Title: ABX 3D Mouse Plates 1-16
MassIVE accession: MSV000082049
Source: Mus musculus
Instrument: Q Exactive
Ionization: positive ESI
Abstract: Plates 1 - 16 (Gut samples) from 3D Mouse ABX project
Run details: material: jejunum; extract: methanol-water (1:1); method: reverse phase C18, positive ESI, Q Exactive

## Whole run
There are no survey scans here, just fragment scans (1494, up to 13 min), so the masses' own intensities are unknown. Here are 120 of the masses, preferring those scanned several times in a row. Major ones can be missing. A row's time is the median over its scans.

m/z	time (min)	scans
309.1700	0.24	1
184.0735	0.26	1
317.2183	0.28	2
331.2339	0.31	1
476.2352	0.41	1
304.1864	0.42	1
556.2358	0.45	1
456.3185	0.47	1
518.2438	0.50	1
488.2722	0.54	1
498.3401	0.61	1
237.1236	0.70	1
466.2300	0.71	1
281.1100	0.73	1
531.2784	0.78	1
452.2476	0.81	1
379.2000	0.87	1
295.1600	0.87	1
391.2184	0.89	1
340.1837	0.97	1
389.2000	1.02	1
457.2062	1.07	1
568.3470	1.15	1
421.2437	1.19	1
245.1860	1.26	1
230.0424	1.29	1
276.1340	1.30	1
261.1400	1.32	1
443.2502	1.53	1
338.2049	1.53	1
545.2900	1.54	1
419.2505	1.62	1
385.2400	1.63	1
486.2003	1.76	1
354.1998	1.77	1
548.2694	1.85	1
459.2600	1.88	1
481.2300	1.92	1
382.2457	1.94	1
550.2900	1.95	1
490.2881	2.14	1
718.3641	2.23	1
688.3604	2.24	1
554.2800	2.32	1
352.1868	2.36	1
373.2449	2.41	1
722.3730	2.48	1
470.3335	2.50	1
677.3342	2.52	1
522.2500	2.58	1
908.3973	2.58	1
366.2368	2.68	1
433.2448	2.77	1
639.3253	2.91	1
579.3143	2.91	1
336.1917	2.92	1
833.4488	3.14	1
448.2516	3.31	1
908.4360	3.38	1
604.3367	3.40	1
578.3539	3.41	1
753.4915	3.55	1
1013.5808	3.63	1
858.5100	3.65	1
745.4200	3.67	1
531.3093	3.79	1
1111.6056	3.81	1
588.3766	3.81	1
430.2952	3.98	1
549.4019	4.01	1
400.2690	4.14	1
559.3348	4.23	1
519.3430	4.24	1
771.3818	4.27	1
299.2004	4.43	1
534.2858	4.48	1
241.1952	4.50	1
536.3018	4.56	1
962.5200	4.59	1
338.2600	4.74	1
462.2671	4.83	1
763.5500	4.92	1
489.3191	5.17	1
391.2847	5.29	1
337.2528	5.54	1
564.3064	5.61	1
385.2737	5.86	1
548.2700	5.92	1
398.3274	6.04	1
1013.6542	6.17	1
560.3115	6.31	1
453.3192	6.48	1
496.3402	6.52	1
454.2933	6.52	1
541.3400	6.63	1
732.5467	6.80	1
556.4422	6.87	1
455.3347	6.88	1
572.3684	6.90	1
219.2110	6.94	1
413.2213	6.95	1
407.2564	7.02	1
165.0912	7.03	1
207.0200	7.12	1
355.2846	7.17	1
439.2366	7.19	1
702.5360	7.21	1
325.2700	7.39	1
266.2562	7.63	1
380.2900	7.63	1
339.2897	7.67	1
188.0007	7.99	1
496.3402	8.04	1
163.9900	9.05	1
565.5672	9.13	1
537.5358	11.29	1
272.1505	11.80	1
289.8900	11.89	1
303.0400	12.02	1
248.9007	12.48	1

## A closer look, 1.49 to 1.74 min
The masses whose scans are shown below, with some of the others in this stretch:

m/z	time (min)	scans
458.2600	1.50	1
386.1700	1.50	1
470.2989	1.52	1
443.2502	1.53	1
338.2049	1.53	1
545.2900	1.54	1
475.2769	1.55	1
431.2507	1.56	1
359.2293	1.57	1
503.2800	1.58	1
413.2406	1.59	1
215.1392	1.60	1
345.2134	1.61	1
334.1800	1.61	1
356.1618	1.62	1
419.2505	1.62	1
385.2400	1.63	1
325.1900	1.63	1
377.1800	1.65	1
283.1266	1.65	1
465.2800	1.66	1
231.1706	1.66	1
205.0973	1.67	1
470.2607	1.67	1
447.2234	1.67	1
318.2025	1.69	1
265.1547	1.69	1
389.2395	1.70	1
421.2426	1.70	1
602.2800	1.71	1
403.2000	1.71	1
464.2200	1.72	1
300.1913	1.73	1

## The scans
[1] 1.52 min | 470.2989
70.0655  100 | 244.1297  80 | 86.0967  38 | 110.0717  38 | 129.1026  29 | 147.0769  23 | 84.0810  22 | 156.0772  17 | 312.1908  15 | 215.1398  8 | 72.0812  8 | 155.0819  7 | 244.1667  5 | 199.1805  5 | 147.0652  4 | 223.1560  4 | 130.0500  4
Peaks explained: 244.1297 C10H18N3O4+, 147.0769 C5H11N2O3+, 110.0717 C5H8N3+, 86.0967 C5H12N+, 84.0810 C5H10N+, 70.0655 C4H8N+. C22H40N5O6+; most likely C22H39N5O6 as [M+H]+. No structure assigned. (p = 0.98).
Chance of each structure for C22H39N5O6 [M+H]+: 7% CCC(C)C(NC(=O)C(N)CC(C)C)C(=O)N1CCCC1C(=O)NC(CCC(N)=O)C(=O)O (in silico) | 5% CCC(C)C(N)C(=O)NC(C(=O)N1CCCC1C(=O)NC(CCC(N)=O)C(=O)O)C(C)CC (in silico) | 3% CCC(C)C(N)C(=O)NC(CC(C)C)C(=O)N1CCCC1C(=O)NC(CCC(N)=O)C(=O)O (in silico) | 85% not listed

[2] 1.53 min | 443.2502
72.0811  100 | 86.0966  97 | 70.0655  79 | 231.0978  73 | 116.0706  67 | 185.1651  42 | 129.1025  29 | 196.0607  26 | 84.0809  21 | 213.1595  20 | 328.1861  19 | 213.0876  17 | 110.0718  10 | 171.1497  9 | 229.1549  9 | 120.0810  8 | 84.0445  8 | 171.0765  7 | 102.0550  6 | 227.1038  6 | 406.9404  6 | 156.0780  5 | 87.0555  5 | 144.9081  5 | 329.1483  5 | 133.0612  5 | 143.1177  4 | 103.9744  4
C20H35N4O7+; most likely C20H34N4O7 as [M+H]+. No structure assigned. (p = 1.00)

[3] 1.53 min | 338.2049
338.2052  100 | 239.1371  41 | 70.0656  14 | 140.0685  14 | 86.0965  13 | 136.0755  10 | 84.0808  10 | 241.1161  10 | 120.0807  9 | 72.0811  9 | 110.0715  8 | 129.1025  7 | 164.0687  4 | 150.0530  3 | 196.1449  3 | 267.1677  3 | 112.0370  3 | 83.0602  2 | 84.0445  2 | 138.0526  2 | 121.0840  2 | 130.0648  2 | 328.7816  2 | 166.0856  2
Fragment formulas: 239.1371 C10H20N2NaO3+, 70.0656 C4H8N+. C15H29N3NaO4+; most likely C15H29N3O4 as [M+Na]+. No structure assigned. (p = 0.95).
Chance of each structure for C15H29N3O4 [M+Na]+: 39% CC(C)C(N)C(=O)NC(C(=O)NC(C(=O)O)C(C)C)C(C)C | 12% 2-[2-(2-aminopentanoylamino)pentanoylamino]pentanoic acid, CCCC(N)C(=O)NC(CCC)C(=O)NC(CCC)C(=O)O | 49% not listed

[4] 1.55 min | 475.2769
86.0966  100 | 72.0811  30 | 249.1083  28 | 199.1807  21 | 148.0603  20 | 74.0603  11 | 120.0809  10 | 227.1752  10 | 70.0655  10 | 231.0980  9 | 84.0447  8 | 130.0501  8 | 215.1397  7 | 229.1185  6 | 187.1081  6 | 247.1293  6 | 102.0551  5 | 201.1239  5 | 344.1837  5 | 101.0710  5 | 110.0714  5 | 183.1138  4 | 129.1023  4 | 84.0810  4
Assigned ions: 86.0966 C5H12N+, 72.0811 C4H10N+. C21H39N4O8+; most likely C21H38N4O8 as [M+H]+. No structure assigned. (p = 0.99).
Chance of each structure for C21H38N4O8 [M+H]+: 14% CCC(C)C(N)C(=O)NC(CC(C)C)C(=O)NC(C(=O)NC(CCC(=O)O)C(=O)O)C(C)O | 8% CCC(C)C(N)C(=O)NC(C(=O)NC(C(=O)NC(CCC(=O)O)C(=O)O)C(C)O)C(C)CC (in silico) | 3% CCC(C)C(NC(=O)C(N)CC(C)C)C(=O)NC(C(=O)NC(CCC(=O)O)C(=O)O)C(C)O (in silico) | 75% not listed

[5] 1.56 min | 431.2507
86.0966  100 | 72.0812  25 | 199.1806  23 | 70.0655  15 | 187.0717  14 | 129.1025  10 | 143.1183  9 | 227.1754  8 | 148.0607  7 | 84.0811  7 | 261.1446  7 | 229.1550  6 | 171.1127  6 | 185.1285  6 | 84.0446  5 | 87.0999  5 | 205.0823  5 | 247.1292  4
C19H35N4O7+; most likely C19H34N4O7 as [M+H]+. No structure assigned. (p = 0.96)

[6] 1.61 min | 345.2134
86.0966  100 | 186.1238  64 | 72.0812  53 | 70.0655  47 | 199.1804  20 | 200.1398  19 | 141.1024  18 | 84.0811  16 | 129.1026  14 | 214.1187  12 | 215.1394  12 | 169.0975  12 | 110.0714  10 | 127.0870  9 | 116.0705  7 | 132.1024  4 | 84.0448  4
Assigned product ions: 186.1238 C8H16N3O2+, 86.0966 C5H12N+. C15H29N4O5+; most likely C15H28N4O5 as [M+H]+. No structure assigned. (p = 0.99).
Chance of each structure for C15H28N4O5 [M+H]+: 16% Asn-Val-Ile, CCC(C)C(NC(=O)C(NC(=O)C(N)CC(N)=O)C(C)C)C(=O)O | 6% Asn-Val-Leu, CC(C)CC(NC(=O)C(NC(=O)C(N)CC(N)=O)C(C)C)C(=O)O | 78% not listed

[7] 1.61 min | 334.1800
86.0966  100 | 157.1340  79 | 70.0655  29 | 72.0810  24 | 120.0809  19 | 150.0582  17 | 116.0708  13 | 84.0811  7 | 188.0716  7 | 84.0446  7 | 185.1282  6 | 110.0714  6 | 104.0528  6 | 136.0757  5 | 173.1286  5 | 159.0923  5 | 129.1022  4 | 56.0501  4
Assigned ions: 157.1340 C8H17N2O+, 150.0582 C5H12NO2S+, 120.0809 C8H10N+, 86.0966 C5H12N+, 72.0810 C4H10N+, 70.0655 C4H8N+. C14H28N3O4S+; most likely C14H27N3O4S as [M+H]+. No structure assigned. (p = 0.99)

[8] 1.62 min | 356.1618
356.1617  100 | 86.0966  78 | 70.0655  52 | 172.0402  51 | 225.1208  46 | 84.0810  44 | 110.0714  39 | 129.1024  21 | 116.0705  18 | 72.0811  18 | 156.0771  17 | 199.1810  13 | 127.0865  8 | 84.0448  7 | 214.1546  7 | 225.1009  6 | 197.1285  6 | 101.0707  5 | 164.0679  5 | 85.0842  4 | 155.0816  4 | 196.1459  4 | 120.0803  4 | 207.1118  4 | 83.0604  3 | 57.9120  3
Appears at about the same time as scan 7, and the two masses fit one molecule, C14H27N3O4S, as [M+H]+ there and [M+Na]+ here. So this ion is probably C14H27N3NaO4S+.
Chance of each structure for C14H27N3O4S [M+Na]+: 10% Ala-Ile-Met, CCC(C)C(NC(=O)C(C)N)C(=O)NC(CCSC)C(=O)O | 5% Ala-Leu-Met, CSCCC(NC(=O)C(CC(C)C)NC(=O)C(C)N)C(=O)O | 85% not listed

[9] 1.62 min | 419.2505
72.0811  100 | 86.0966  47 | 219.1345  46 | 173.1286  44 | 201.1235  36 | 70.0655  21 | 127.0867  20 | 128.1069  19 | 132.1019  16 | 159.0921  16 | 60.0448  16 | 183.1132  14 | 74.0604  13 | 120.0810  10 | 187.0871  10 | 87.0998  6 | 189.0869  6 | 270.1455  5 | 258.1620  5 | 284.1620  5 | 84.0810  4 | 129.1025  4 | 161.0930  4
C18H35N4O7+; most likely C18H34N4O7 as [M+H]+. No structure assigned. (p = 0.98).
Chance of each structure for C18H34N4O7 [M+H]+: 8% CC(C)CC(NC(=O)C(CO)NC(=O)C(NC(=O)C(N)C(C)C)C(C)O)C(=O)O (in silico) | 5% CCC(C)C(NC(=O)C(CO)NC(=O)C(NC(=O)C(N)C(C)C)C(C)O)C(=O)O (in silico) | 87% not listed

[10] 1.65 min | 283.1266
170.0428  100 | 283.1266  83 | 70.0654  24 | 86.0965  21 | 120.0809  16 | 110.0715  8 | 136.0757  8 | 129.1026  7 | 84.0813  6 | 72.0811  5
Peaks explained: 170.0428 C5H9NNaO4+, 70.0654 C4H8N+. C11H20N2NaO5+; most likely C11H20N2O5 as [M+Na]+. No structure assigned. (p = 0.99). Class: Carboxylic acids and derivatives.
Chance of each structure for C11H20N2O5 [M+Na]+: 10% Isoleucylglutamate, CCC(C)C(N)C(=O)NC(CCC(=O)O)C(=O)O | 5% Leu-Glu, CC(C)CC(N)C(=O)NC(CCC(=O)O)C(=O)O | 85% not listed

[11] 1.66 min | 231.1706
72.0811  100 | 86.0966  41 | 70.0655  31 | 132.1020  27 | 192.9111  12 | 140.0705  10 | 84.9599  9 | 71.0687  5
C11H23N2O3+; most likely C11H22N2O3 as [M+H]+. No structure assigned. (p = 0.94). Class: Carboxylic acids and derivatives.
Chance of each structure for C11H22N2O3 [M+H]+: 8% Valylleucine, CC(C)CC(NC(=O)C(N)C(C)C)C(=O)O | 5% ValylIsoleucine, CCC(C)C(NC(=O)C(N)C(C)C)C(=O)O | 87% not listed

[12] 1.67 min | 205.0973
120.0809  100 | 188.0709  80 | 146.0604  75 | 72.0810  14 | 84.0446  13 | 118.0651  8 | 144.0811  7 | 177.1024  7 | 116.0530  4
Fragment formulas: 188.0709 C11H10NO2+, 146.0604 C9H8NO+, 120.0809 C8H10N+. [M+H]+ of C11H12N2O2: Tryptophan, NC(Cc1c[nH]c2ccccc12)C(=O)O. (p = 0.91).
Chance of each structure for C11H12N2O2 [M+H]+: 91% Tryptophan, NC(Cc1c[nH]c2ccccc12)C(=O)O | 9% not listed

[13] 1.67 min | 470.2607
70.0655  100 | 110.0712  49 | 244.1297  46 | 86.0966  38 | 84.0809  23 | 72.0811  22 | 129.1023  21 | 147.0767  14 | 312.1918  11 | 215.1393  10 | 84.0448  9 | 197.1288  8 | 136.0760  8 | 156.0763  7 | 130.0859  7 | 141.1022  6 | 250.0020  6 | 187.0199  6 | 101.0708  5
Assigned ions: 244.1297 C10H18N3O4+, 110.0712 C5H8N3+, 70.0655 C4H8N+. C21H36N5O7+; most likely C21H35N5O7 as [M+H]+. No structure assigned. (p = 0.79)

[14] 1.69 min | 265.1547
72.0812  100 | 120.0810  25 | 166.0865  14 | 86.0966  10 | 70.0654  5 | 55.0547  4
Diagnostic: 120.0810 phenylalanine immonium, 72.0812 valine immonium. [M+H]+, C14H20N2O3, CC(C)C(N)C(=O)NC(Cc1ccccc1)C(=O)O, Valylphenylalanine [level 2]

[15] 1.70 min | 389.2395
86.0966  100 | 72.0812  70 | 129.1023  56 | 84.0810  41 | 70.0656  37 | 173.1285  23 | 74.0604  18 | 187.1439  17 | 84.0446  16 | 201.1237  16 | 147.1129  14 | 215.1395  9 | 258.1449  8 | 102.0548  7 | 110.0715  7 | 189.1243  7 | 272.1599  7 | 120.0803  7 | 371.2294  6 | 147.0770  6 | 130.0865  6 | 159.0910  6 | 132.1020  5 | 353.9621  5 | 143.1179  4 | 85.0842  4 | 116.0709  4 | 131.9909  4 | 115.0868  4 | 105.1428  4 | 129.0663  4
Fragment formulas: 86.0966 C5H12N+, 72.0812 C4H10N+. C17H33N4O6+; most likely C17H32N4O6 as [M+H]+. No structure assigned. (p = 0.94)

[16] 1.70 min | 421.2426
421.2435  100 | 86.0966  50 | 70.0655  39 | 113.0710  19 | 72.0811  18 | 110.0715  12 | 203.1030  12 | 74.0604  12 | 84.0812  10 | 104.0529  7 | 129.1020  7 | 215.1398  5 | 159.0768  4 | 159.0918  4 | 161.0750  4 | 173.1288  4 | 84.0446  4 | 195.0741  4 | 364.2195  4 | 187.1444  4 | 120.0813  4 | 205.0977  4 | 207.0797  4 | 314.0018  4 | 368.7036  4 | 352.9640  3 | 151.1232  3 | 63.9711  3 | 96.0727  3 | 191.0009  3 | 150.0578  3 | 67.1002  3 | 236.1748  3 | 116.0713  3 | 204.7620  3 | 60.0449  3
C19H34N4NaO5+; most likely C19H34N4O5 as [M+Na]+. No structure assigned. This ion alone may not settle the call. (p = 0.91)

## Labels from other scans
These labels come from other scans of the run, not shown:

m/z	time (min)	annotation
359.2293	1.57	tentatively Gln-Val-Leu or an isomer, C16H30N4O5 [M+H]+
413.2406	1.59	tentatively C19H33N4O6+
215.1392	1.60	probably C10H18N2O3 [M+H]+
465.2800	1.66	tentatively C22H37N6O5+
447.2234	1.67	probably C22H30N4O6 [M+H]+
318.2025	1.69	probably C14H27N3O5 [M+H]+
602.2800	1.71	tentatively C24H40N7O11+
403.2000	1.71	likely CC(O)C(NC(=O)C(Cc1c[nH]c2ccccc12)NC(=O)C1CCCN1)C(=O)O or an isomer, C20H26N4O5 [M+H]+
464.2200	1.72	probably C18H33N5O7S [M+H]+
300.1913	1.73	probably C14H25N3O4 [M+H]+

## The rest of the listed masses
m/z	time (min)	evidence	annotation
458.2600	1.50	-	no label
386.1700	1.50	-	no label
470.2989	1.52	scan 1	probably C22H39N5O6 [M+H]+
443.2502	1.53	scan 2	probably C20H34N4O7 [M+H]+
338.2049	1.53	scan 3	probably C15H29N3O4 [M+Na]+
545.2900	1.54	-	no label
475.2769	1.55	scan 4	probably C21H38N4O8 [M+H]+
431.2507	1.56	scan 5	probably C19H34N4O7 [M+H]+
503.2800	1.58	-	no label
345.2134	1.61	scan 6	probably C15H28N4O5 [M+H]+
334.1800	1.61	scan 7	probably C14H27N3O4S [M+H]+
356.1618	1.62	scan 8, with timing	probably [M+Na]+ of the molecule that gives 334.1800 (C14H27N3O4S)
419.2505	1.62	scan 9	probably C18H34N4O7 [M+H]+
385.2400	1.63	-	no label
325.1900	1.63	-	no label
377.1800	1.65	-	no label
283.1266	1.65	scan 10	probably C11H20N2O5 [M+Na]+
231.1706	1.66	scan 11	probably C11H22N2O3 [M+H]+
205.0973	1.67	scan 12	Tryptophan, C11H12N2O2 [M+H]+
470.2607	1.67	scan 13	probably C21H35N5O7 [M+H]+
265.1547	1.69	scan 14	putatively Valylphenylalanine, C14H20N2O3 [M+H]+
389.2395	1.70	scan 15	probably C17H32N4O6 [M+H]+
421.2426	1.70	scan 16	probably C19H34N4O5 [M+Na]+

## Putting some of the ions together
- At 1.61 min, 2 masses probably come from one molecule, C14H27N3O4S: 334.1800 [M+H]+ and 356.1618 [M+Na]+.